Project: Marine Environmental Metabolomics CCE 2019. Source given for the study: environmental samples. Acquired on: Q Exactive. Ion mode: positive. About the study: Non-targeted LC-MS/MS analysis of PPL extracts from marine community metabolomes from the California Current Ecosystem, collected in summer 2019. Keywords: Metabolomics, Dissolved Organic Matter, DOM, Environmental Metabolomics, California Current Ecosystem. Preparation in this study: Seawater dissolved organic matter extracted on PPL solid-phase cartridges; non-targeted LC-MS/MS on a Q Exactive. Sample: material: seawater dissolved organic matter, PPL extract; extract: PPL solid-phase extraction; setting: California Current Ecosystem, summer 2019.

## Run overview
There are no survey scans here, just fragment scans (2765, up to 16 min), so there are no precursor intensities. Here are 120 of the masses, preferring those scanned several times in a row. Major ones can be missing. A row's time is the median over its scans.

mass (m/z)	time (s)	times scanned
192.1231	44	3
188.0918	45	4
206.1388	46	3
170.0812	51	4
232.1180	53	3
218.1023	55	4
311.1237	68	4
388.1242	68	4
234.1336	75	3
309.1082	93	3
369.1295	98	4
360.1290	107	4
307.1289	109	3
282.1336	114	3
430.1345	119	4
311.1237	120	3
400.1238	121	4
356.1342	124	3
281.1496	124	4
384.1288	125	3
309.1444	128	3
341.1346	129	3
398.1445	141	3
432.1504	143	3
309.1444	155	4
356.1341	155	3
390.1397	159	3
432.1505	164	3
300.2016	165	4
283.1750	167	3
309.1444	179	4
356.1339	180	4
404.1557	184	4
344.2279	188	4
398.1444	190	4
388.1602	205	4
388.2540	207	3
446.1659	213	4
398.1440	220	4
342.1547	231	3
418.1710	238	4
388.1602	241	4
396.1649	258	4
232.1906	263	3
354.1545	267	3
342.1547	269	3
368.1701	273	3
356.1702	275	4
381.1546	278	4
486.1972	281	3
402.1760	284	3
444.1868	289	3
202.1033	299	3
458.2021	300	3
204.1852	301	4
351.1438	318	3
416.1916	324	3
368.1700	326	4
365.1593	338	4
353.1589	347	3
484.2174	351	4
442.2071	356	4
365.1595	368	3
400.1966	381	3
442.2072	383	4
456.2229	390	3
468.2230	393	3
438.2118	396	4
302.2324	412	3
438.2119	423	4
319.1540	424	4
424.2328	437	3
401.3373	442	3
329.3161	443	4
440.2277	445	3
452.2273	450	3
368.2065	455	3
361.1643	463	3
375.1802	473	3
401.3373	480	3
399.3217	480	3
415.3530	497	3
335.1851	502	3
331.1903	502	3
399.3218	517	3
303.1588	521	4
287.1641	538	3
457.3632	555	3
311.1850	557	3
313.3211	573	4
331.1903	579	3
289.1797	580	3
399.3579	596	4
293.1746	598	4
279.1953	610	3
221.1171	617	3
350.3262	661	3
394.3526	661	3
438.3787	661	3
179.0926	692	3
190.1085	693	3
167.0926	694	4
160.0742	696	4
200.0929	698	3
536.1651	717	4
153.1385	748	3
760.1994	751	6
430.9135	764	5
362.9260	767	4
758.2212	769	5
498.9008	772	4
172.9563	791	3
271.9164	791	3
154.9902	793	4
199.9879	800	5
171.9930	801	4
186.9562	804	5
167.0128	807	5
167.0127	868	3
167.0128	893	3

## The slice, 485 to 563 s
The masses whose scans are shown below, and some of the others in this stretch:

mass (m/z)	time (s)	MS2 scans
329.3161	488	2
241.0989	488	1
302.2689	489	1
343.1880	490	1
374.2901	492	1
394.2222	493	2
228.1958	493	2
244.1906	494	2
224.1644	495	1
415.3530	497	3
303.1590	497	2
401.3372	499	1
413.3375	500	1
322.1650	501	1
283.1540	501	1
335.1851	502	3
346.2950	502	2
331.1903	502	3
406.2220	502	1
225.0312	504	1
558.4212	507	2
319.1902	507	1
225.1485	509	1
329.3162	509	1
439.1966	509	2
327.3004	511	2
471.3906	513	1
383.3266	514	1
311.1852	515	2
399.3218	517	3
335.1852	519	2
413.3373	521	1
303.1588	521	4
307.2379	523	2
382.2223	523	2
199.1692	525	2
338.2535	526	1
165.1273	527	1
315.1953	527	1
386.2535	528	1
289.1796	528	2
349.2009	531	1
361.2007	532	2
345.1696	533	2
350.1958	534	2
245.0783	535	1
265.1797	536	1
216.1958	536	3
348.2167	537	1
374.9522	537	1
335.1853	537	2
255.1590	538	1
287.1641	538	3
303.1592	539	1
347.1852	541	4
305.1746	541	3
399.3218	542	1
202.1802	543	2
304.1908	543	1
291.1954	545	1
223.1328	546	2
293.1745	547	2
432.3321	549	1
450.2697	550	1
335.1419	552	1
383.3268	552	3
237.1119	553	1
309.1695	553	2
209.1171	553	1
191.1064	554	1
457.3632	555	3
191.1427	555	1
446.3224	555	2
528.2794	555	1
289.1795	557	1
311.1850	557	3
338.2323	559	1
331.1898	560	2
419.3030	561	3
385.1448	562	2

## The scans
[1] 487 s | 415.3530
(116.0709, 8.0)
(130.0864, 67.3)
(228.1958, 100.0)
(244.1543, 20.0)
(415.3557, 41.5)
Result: Best ion formula, uncertain: C23H47N2O4+. Estimated probability 0.55.
Assigned peaks:
415.3557 = C23H47N2O4+ (precursor)
244.1543 = C12H22NO4+ (loss of C11H25N)
228.1958 = C13H26NO2+ (loss of C10H21NO2)
130.0864 = C6H12NO2+
116.0709 = C5H10NO2+

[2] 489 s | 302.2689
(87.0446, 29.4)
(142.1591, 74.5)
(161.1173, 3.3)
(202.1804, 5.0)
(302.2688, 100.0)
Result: Best ion formula, uncertain: C17H36NO3+. Estimated probability 0.85. Likely class: Carboxylic acids and derivatives.
Assigned peaks:
302.2688 = C17H36NO3+ (precursor)
202.1804 = C11H24NO2+ (loss of C6H12O)
161.1173 = C8H17O3+ (loss of C9H19N)
142.1591 = C9H20N+ (loss of C8H16O3)
87.0446 = C4H7O2+

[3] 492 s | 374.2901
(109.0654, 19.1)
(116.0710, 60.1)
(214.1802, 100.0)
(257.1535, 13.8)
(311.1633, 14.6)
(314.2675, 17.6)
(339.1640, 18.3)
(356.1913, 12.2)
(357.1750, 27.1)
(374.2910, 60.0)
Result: Best ion formula, uncertain: C20H40NO5+. Estimated probability 0.61.
Assigned peaks:
374.2910 = C20H40NO5+ (precursor)
214.1802 = C12H24NO2+ (loss of C8H16O3)
116.0710 = C5H10NO2+
109.0654 = C7H9O+

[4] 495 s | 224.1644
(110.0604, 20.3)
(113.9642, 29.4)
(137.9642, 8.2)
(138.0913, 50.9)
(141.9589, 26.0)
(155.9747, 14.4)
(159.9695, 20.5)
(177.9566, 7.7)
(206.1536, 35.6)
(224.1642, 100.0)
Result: Ion formula C13H22NO2+; adduct and structure open. This scan alone may not settle the call.

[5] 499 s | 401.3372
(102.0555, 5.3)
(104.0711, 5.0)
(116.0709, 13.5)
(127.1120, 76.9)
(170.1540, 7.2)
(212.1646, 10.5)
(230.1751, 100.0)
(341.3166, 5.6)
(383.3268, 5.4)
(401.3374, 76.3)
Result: Best ion formula, uncertain: C22H45N2O4+. Estimated probability 0.63.
Assigned peaks:
401.3374 = C22H45N2O4+ (precursor)
383.3268 = C22H43N2O3+ (loss of H2O)
341.3166 = C20H41N2O2+ (loss of C2H4O2)
230.1751 = C12H24NO3+ (loss of C10H21NO)
212.1646 = C12H22NO2+ (loss of C10H23NO2)
170.1540 = C10H20NO+
127.1120 = C8H15O+
116.0709 = C5H10NO2+
104.0711 = C4H10NO2+
102.0555 = C4H8NO2+

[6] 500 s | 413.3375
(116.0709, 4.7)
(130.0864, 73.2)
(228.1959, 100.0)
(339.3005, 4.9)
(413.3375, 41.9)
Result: Best ion formula, uncertain: C23H45N2O4+. Estimated probability 0.55.
Assigned peaks:
413.3375 = C23H45N2O4+ (precursor)
228.1959 = C13H26NO2+ (loss of C10H19NO2)
130.0864 = C6H12NO2+
116.0709 = C5H10NO2+

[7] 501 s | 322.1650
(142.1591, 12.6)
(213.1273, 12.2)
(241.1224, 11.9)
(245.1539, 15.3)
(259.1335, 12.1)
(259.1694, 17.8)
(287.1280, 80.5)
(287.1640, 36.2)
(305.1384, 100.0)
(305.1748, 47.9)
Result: C17H24NO5+; most likely C17H20O5 as [M+NH4]+. No structure assigned. Estimated probability 0.96.
Assigned peaks:
305.1384 = C17H21O5+ (loss of NH3)
287.1280 = C17H19O4+ (loss of H2O + NH3)
259.1335 = C16H19O3+ (loss of CH5NO2)
245.1539 = C16H21O2+ (loss of CH3NO3)
241.1224 = C16H17O2+
213.1273 = C15H17O+ (loss of C2H7NO4)

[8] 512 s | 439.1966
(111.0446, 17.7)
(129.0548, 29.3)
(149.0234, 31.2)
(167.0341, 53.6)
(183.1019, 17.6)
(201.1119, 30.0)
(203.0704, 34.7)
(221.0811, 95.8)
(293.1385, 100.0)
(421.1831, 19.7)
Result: Best ion formula, uncertain: C22H31O9+. This ion alone may not settle the call. Estimated probability 0.56.
Assigned peaks:
293.1385 = C16H21O5+ (loss of C6H10O4)
221.0811 = C12H13O4+
203.0704 = C12H11O3+
201.1119 = C10H17O4+
183.1019 = C10H15O3+
167.0341 = C8H7O4+
149.0234 = C8H5O3+
129.0548 = C6H9O3+
111.0446 = C6H7O2+

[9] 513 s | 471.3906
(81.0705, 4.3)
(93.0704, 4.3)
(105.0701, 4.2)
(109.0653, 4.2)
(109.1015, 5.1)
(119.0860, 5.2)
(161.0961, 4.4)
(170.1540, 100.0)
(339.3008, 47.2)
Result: Best ion formula, uncertain: C25H51N4O4+. Estimated probability 0.53.
Assigned peaks:
339.3008 = C20H39N2O2+ (loss of C5H12N2O2)
170.1540 = C10H20NO+
161.0961 = C11H13O+
119.0860 = C9H11+
109.1015 = C8H13+
109.0653 = C7H9O+
105.0701 = C8H9+
93.0704 = C7H9+
81.0705 = C6H9+

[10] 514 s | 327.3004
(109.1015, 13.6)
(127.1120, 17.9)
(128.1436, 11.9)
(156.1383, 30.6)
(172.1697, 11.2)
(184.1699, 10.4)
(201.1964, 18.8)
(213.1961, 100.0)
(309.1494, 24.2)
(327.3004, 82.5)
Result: C19H39N2O2+; most likely C19H38N2O2 as [M+H]+. No structure assigned. Estimated probability 0.84.
Assigned peaks:
327.3004 = C19H39N2O2+ (precursor)
213.1961 = C12H25N2O+ (loss of C7H14O)
201.1964 = C11H25N2O+ (loss of C8H14O)
184.1699 = C11H22NO+ (loss of C8H17NO)
172.1697 = C10H22NO+ (loss of C9H17NO)
156.1383 = C9H18NO+ (loss of C10H21NO)
128.1436 = C8H18N+ (loss of C11H21NO2)
127.1120 = C8H15O+
109.1015 = C8H13+

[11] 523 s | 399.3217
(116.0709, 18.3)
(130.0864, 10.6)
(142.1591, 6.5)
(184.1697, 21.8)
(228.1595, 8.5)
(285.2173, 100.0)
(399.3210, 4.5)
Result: Best ion formula, uncertain: C22H43N2O4+. Estimated probability 0.56.
Assigned peaks:
399.3210 = C22H43N2O4+ (precursor)
285.2173 = C15H29N2O3+ (loss of C7H14O)
228.1595 = C12H22NO3+ (loss of C10H21NO)
184.1697 = C11H22NO+
142.1591 = C9H20N+
130.0864 = C6H12NO2+
116.0709 = C5H10NO2+

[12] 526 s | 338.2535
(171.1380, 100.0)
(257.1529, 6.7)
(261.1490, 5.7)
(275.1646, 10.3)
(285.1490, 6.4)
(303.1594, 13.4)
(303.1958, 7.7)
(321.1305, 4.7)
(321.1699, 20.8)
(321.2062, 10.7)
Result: C16H36NO6+; most likely C16H32O6 as [M+NH4]+. No structure assigned. Estimated probability 0.96. Likely class: Fatty Acyls.
Assigned peaks:
171.1380 = C10H19O2+
Structure candidates for C16H32O6 [M+NH4]+, most likely first:
2-[2-[2-(2-hydroxyethoxy)ethoxy]ethoxy]ethyl octanoate, CCCCCCCC(=O)OCCOCCOCCOCCO: 0.27
not listed: 0.73

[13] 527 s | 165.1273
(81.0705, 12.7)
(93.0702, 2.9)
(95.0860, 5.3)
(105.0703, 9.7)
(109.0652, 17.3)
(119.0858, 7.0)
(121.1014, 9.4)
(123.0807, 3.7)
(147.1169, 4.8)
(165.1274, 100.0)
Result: Ion formula C11H17O+; adduct and structure open. Estimated probability 1.00.
Assigned peaks:
165.1274 = C11H17O+ (precursor)
147.1169 = C11H15+ (loss of H2O)
123.0807 = C8H11O+ (loss of C3H6)
121.1014 = C9H13+ (loss of C2H4O)
119.0858 = C9H11+ (loss of C2H6O)
109.0652 = C7H9O+ (loss of C4H8)
105.0703 = C8H9+ (loss of C3H8O)
95.0860 = C7H11+ (loss of C4H6O)
93.0702 = C7H9+ (loss of C4H8O)
81.0705 = C6H9+ (loss of C5H8O)

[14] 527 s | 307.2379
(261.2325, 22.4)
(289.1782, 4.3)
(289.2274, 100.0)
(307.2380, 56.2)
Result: C18H31N2O2+; most likely C18H30N2O2 as [M+H]+. No structure assigned. Estimated probability 0.71.
Assigned peaks:
307.2380 = C18H31N2O2+ (precursor)
289.2274 = C18H29N2O+ (loss of H2O)
261.2325 = C17H29N2+ (loss of CH2O2)

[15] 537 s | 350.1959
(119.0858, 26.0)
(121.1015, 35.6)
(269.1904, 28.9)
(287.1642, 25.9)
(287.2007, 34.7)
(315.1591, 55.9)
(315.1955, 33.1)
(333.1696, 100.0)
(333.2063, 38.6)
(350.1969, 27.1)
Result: C19H28NO5+; most likely C19H24O5 as [M+NH4]+. No structure assigned. Estimated probability 0.98.
Assigned peaks:
350.1969 = C19H28NO5+ (precursor)
333.1696 = C19H25O5+ (loss of NH3)
315.1591 = C19H23O4+ (loss of H2O + NH3)
287.1642 = C18H23O3+ (loss of CH5NO2)
121.1015 = C9H13+
119.0858 = C9H11+

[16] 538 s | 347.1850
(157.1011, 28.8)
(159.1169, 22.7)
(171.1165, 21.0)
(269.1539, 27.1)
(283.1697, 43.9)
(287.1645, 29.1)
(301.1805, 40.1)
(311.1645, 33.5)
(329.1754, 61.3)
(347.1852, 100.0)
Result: Ion formula C20H27O5+; adduct and structure open. Estimated probability 0.99.
Assigned peaks:
347.1852 = C20H27O5+ (precursor)
329.1754 = C20H25O4+ (loss of H2O)
311.1645 = C20H23O3+ (loss of 2 H2O)
301.1805 = C19H25O3+ (loss of CH2O2)
287.1645 = C18H23O3+ (loss of C2H4O2)
283.1697 = C19H23O2+ (loss of CH2O2 + H2O)
269.1539 = C18H21O2+ (loss of C2H6O3)
171.1165 = C13H15+ (loss of C7H12O5)
159.1169 = C12H15+ (loss of C8H12O5)
157.1011 = C12H13+ (loss of C8H14O5)

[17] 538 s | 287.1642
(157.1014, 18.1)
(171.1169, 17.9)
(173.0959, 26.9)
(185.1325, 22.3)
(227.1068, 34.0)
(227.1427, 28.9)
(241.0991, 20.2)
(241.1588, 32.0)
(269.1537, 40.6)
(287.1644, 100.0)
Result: Ion formula C18H23O3+; adduct and structure open. Estimated probability 1.00.
Assigned peaks:
287.1644 = C18H23O3+ (precursor)
269.1537 = C18H21O2+ (loss of H2O)
241.1588 = C17H21O+ (loss of CH2O2)
227.1068 = C15H15O2+ (loss of C3H8O)
185.1325 = C14H17+ (loss of C4H6O3)
173.0959 = C12H13O+ (loss of C6H10O2)
171.1169 = C13H15+ (loss of C5H8O3)
157.1014 = C12H13+ (loss of C6H10O3)

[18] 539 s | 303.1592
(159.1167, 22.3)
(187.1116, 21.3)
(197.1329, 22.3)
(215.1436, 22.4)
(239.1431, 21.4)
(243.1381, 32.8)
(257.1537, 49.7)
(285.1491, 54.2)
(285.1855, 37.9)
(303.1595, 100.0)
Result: Ion formula C18H23O4+; adduct and structure open. Estimated probability 1.00.
Assigned peaks:
303.1595 = C18H23O4+ (precursor)
285.1491 = C18H21O3+ (loss of H2O)
257.1537 = C17H21O2+ (loss of CH2O2)
243.1381 = C16H19O2+ (loss of C2H4O2)
239.1431 = C17H19O+ (loss of CH2O2 + H2O)
215.1436 = C15H19O+ (loss of C3H4O3)
197.1329 = C15H17+ (loss of C3H6O4)
187.1116 = C13H15O+ (loss of C5H8O3)
159.1167 = C12H15+ (loss of C6H8O4)

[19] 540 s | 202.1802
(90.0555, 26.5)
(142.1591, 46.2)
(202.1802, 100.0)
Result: C11H24NO2+; most likely C11H23NO2 as [M+H]+. No structure assigned. Estimated probability 0.97. Likely class: Carboxylic acids and derivatives.
Assigned peaks:
202.1802 = C11H24NO2+ (precursor)
142.1591 = C9H20N+ (loss of C2H4O2)
90.0555 = C3H8NO2+ (loss of C8H16)

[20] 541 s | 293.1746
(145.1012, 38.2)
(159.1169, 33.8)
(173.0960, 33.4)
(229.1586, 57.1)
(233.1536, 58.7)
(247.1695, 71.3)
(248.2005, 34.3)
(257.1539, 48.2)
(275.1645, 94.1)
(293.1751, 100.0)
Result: Level 3: related to the [M+H]+ ion of parthenolide, C=C1C(=O)OC2C1CCC(C)=CCCC1(C)OC21, with +C2H4O (+44.0262 Da). Likely C17H24O4, observed as [M+H]+. The scaffold is a hypothesis.
Assigned peaks:
293.1751 = C17H25O4+ (precursor)
275.1645 = C17H23O3+ (loss of H2O)
257.1539 = C17H21O2+ (loss of 2 H2O)
247.1695 = C16H23O2+ (loss of CH2O2)
233.1536 = C15H21O2+ (loss of C2H4O2)
229.1586 = C16H21O+ (loss of CH2O2 + H2O)
173.0960 = C12H13O+ (loss of C5H12O3)
159.1169 = C12H15+ (loss of C5H10O4)
145.1012 = C11H13+ (loss of C6H12O4)

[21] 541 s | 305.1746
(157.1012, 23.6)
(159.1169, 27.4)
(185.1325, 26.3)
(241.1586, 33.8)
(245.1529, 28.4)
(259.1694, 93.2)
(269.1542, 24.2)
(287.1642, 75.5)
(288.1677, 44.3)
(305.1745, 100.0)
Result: Ion formula C18H25O4+; adduct and structure open. Estimated probability 1.00.
Assigned peaks:
305.1745 = C18H25O4+ (precursor)
287.1642 = C18H23O3+ (loss of H2O)
269.1542 = C18H21O2+ (loss of 2 H2O)
259.1694 = C17H23O2+ (loss of CH2O2)
241.1586 = C17H21O+ (loss of CH2O2 + H2O)
185.1325 = C14H17+ (loss of C4H8O4)
159.1169 = C12H15+ (loss of C6H10O4)
157.1012 = C12H13+ (loss of C6H12O4)

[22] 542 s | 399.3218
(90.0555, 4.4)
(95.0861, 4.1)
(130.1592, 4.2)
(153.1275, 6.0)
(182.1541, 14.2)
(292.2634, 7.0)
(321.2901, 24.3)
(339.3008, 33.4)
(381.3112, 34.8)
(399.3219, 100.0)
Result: Best ion formula, uncertain: C22H43N2O4+. Estimated probability 0.90.
Assigned peaks:
399.3219 = C22H43N2O4+ (precursor)
381.3112 = C22H41N2O3+ (loss of H2O)
339.3008 = C20H39N2O2+ (loss of C2H4O2)
321.2901 = C20H37N2O+ (loss of C2H6O3)
182.1541 = C11H20NO+
153.1275 = C10H17O+
130.1592 = C8H20N+
95.0861 = C7H11+
90.0555 = C3H8NO2+

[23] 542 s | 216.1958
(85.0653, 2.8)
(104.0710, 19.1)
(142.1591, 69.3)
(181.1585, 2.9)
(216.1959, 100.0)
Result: Ion formula C12H26NO2+; adduct and structure open. Estimated probability 1.00.
Assigned peaks:
216.1959 = C12H26NO2+ (precursor)
181.1585 = C12H21O+ (loss of H2O + NH3)
142.1591 = C9H20N+ (loss of C3H6O2)
104.0710 = C4H10NO2+ (loss of C8H16)
85.0653 = C5H9O+ (loss of C7H17NO)

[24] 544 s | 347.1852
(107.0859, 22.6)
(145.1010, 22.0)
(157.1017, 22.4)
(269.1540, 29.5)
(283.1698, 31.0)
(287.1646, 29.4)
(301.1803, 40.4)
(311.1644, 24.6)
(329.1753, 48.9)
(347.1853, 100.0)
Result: Ion formula C20H27O5+; adduct and structure open. Estimated probability 1.00.
Assigned peaks:
347.1853 = C20H27O5+ (precursor)
329.1753 = C20H25O4+ (loss of H2O)
311.1644 = C20H23O3+ (loss of 2 H2O)
301.1803 = C19H25O3+ (loss of CH2O2)
287.1646 = C18H23O3+ (loss of C2H4O2)
283.1698 = C19H23O2+ (loss of CH2O2 + H2O)
269.1540 = C18H21O2+ (loss of C2H6O3)
157.1017 = C12H13+ (loss of C8H14O5)
145.1010 = C11H13+
107.0859 = C8H11+

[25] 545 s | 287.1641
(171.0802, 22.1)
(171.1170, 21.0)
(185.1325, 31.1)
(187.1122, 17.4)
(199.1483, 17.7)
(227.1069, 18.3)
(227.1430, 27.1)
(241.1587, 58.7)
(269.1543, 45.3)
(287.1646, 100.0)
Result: Ion formula C18H23O3+; adduct and structure open. Estimated probability 1.00.
Assigned peaks:
287.1646 = C18H23O3+ (precursor)
269.1543 = C18H21O2+ (loss of H2O)
241.1587 = C17H21O+ (loss of CH2O2)
227.1430 = C16H19O+ (loss of C2H4O2)
227.1069 = C15H15O2+ (loss of C3H8O)
199.1483 = C15H19+ (loss of C3H4O3)
187.1122 = C13H15O+ (loss of C5H8O2)
185.1325 = C14H17+ (loss of C4H6O3)
171.1170 = C13H15+ (loss of C5H8O3)
171.0802 = C12H11O+ (loss of C6H12O2)

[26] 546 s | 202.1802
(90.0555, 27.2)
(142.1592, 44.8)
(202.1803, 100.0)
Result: C11H24NO2+; most likely C11H23NO2 as [M+H]+. No structure assigned. Estimated probability 0.97. Likely class: Carboxylic acids and derivatives.
Assigned peaks:
202.1803 = C11H24NO2+ (precursor)
142.1592 = C9H20N+ (loss of C2H4O2)
90.0555 = C3H8NO2+ (loss of C8H16)

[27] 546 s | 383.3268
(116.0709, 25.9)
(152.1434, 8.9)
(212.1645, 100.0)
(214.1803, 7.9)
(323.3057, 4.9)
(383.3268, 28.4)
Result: C22H43N2O3+; most likely C22H42N2O3 as [M+H]+. No structure assigned. Estimated probability 0.87.
Assigned peaks:
383.3268 = C22H43N2O3+ (precursor)
323.3057 = C20H39N2O+ (loss of C2H4O2)
214.1803 = C12H24NO2+ (loss of C10H19NO)
212.1645 = C12H22NO2+ (loss of C10H21NO)
152.1434 = C10H18N+
116.0709 = C5H10NO2+

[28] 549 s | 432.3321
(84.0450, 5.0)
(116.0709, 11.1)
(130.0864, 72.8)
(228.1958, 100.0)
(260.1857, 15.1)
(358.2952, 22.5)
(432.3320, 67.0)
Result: Formula candidates: C23H46NO6+ 0.81. Under C23H46NO6+: fragment formulas: 358.2952 C20H40NO4+, 260.1857 C13H26NO4+, 228.1958 C13H26NO2+, 130.0864 C6H12NO2+, 116.0709 C5H10NO2+, 84.0450 C4H6NO+.

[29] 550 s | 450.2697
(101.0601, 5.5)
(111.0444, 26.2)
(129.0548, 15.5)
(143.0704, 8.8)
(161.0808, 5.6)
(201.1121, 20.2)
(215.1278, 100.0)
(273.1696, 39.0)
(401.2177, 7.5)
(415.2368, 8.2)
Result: C21H40NO9+; most likely C21H36O9 as [M+NH4]+. No structure assigned. Estimated probability 0.99.
Assigned peaks:
401.2177 = C20H33O8+
273.1696 = C14H25O5+ (loss of C7H15NO4)
215.1278 = C11H19O4+
201.1121 = C10H17O4+
161.0808 = C7H13O4+
143.0704 = C7H11O3+
129.0548 = C6H9O3+
111.0444 = C6H7O2+
101.0601 = C5H9O2+

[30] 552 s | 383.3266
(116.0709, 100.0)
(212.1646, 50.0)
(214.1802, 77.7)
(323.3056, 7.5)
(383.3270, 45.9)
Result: Best ion formula, uncertain: C22H43N2O3+. Estimated probability 0.81. Likely class: Carboxylic acids and derivatives.
Assigned peaks:
383.3270 = C22H43N2O3+ (precursor)
214.1802 = C12H24NO2+ (loss of C10H19NO)
212.1646 = C12H22NO2+ (loss of C10H21NO)
116.0709 = C5H10NO2+

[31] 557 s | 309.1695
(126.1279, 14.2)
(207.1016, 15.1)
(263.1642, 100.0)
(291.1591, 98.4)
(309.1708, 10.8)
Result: C17H25O5+; most likely C17H24O5 as [M+H]+. No structure assigned. Estimated probability 0.93.
Assigned peaks:
309.1708 = C17H25O5+ (precursor)
291.1591 = C17H23O4+ (loss of H2O)
263.1642 = C16H23O3+ (loss of CH2O2)
207.1016 = C12H15O3+ (loss of C5H10O2)

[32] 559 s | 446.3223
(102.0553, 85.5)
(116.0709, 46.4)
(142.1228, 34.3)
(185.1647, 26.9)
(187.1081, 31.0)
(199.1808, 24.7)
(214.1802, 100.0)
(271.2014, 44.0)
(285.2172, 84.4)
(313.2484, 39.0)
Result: By mass alone: 142.1228 C8H16NO+, 116.0709 C5H10NO2+, 102.0553 C4H8NO2+.

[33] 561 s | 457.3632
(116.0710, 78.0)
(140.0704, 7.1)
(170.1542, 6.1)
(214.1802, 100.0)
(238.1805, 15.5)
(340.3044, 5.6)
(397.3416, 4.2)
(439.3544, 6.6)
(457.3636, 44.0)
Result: C25H49N2O5+; most likely C25H48N2O5 as [M+H]+. No structure assigned. Estimated probability 0.70.
Assigned peaks:
457.3636 = C25H49N2O5+ (precursor)
439.3544 = C25H47N2O4+ (loss of H2O)
238.1805 = C14H24NO2+
214.1802 = C12H24NO2+
170.1542 = C10H20NO+
140.0704 = C7H10NO2+
116.0710 = C5H10NO2+

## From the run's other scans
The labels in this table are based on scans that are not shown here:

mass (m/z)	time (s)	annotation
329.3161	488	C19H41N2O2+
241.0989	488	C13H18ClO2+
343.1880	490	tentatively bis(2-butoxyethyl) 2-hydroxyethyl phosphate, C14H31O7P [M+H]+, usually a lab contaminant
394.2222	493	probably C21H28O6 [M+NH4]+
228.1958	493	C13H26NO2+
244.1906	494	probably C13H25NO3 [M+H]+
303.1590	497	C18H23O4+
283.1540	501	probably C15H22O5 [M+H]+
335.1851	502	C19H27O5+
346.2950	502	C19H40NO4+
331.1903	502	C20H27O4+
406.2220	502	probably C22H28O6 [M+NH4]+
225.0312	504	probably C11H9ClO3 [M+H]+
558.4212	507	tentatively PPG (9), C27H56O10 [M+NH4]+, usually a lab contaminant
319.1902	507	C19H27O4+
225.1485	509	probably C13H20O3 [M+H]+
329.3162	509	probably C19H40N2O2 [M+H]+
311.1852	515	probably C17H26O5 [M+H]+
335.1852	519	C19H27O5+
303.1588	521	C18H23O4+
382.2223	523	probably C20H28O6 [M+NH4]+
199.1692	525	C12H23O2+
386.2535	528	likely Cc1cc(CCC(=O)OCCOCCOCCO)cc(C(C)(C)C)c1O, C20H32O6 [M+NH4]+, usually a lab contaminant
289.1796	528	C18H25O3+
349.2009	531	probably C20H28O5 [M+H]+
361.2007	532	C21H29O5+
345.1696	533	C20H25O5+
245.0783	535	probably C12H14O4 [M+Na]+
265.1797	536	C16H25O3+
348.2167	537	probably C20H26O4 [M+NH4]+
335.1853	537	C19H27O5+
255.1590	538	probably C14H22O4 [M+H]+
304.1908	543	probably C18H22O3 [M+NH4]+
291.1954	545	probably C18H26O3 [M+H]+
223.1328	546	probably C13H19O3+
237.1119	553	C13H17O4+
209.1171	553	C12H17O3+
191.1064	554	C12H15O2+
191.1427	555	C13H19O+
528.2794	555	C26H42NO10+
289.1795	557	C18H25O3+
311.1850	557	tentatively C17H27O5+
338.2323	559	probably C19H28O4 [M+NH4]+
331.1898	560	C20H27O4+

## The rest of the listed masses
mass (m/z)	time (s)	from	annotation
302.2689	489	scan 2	tentatively C17H36NO3+
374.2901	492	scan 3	tentatively C20H40NO5+
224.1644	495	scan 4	probably C13H22NO2+
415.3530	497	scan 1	tentatively C23H47N2O4+
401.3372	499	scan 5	tentatively C22H45N2O4+
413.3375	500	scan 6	tentatively C23H45N2O4+
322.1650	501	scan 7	probably C17H20O5 [M+NH4]+
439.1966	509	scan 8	tentatively C22H31O9+
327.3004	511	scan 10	probably C19H38N2O2 [M+H]+
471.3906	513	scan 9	tentatively C25H51N4O4+
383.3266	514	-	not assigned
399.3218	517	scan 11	tentatively C22H43N2O4+
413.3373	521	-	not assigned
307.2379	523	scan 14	probably C18H30N2O2 [M+H]+
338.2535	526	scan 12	probably C16H32O6 [M+NH4]+
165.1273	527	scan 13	C11H17O+
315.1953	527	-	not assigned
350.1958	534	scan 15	probably C19H24O5 [M+NH4]+
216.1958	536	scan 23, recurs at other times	C12H26NO2+ (perhaps background, or a peak's tail)
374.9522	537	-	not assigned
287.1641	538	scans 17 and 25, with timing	probably [M+H]+ of the molecule that gives 304.1908 (C18H22O3)
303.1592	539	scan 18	C18H23O4+
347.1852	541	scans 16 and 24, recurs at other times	C20H27O5+ (perhaps background, or a peak's tail)
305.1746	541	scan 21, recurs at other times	C18H25O4+ (perhaps background, or a peak's tail)
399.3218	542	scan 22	tentatively C22H43N2O4+
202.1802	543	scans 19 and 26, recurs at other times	probably C11H23NO2 [M+H]+ (perhaps background, or a peak's tail)
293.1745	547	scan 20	probably C17H24O4 [M+H]+
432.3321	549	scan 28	not assigned
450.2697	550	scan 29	probably C21H36O9 [M+NH4]+
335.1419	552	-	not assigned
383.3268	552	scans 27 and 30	probably C22H42N2O3 [M+H]+
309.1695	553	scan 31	probably C17H24O5 [M+H]+
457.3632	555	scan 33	probably C25H48N2O5 [M+H]+
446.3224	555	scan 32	not assigned
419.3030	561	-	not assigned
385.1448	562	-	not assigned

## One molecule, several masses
- At 543 s, 2 masses probably come from one molecule, C18H22O3: 304.1908 [M+NH4]+ and 287.1641 [M+H]+.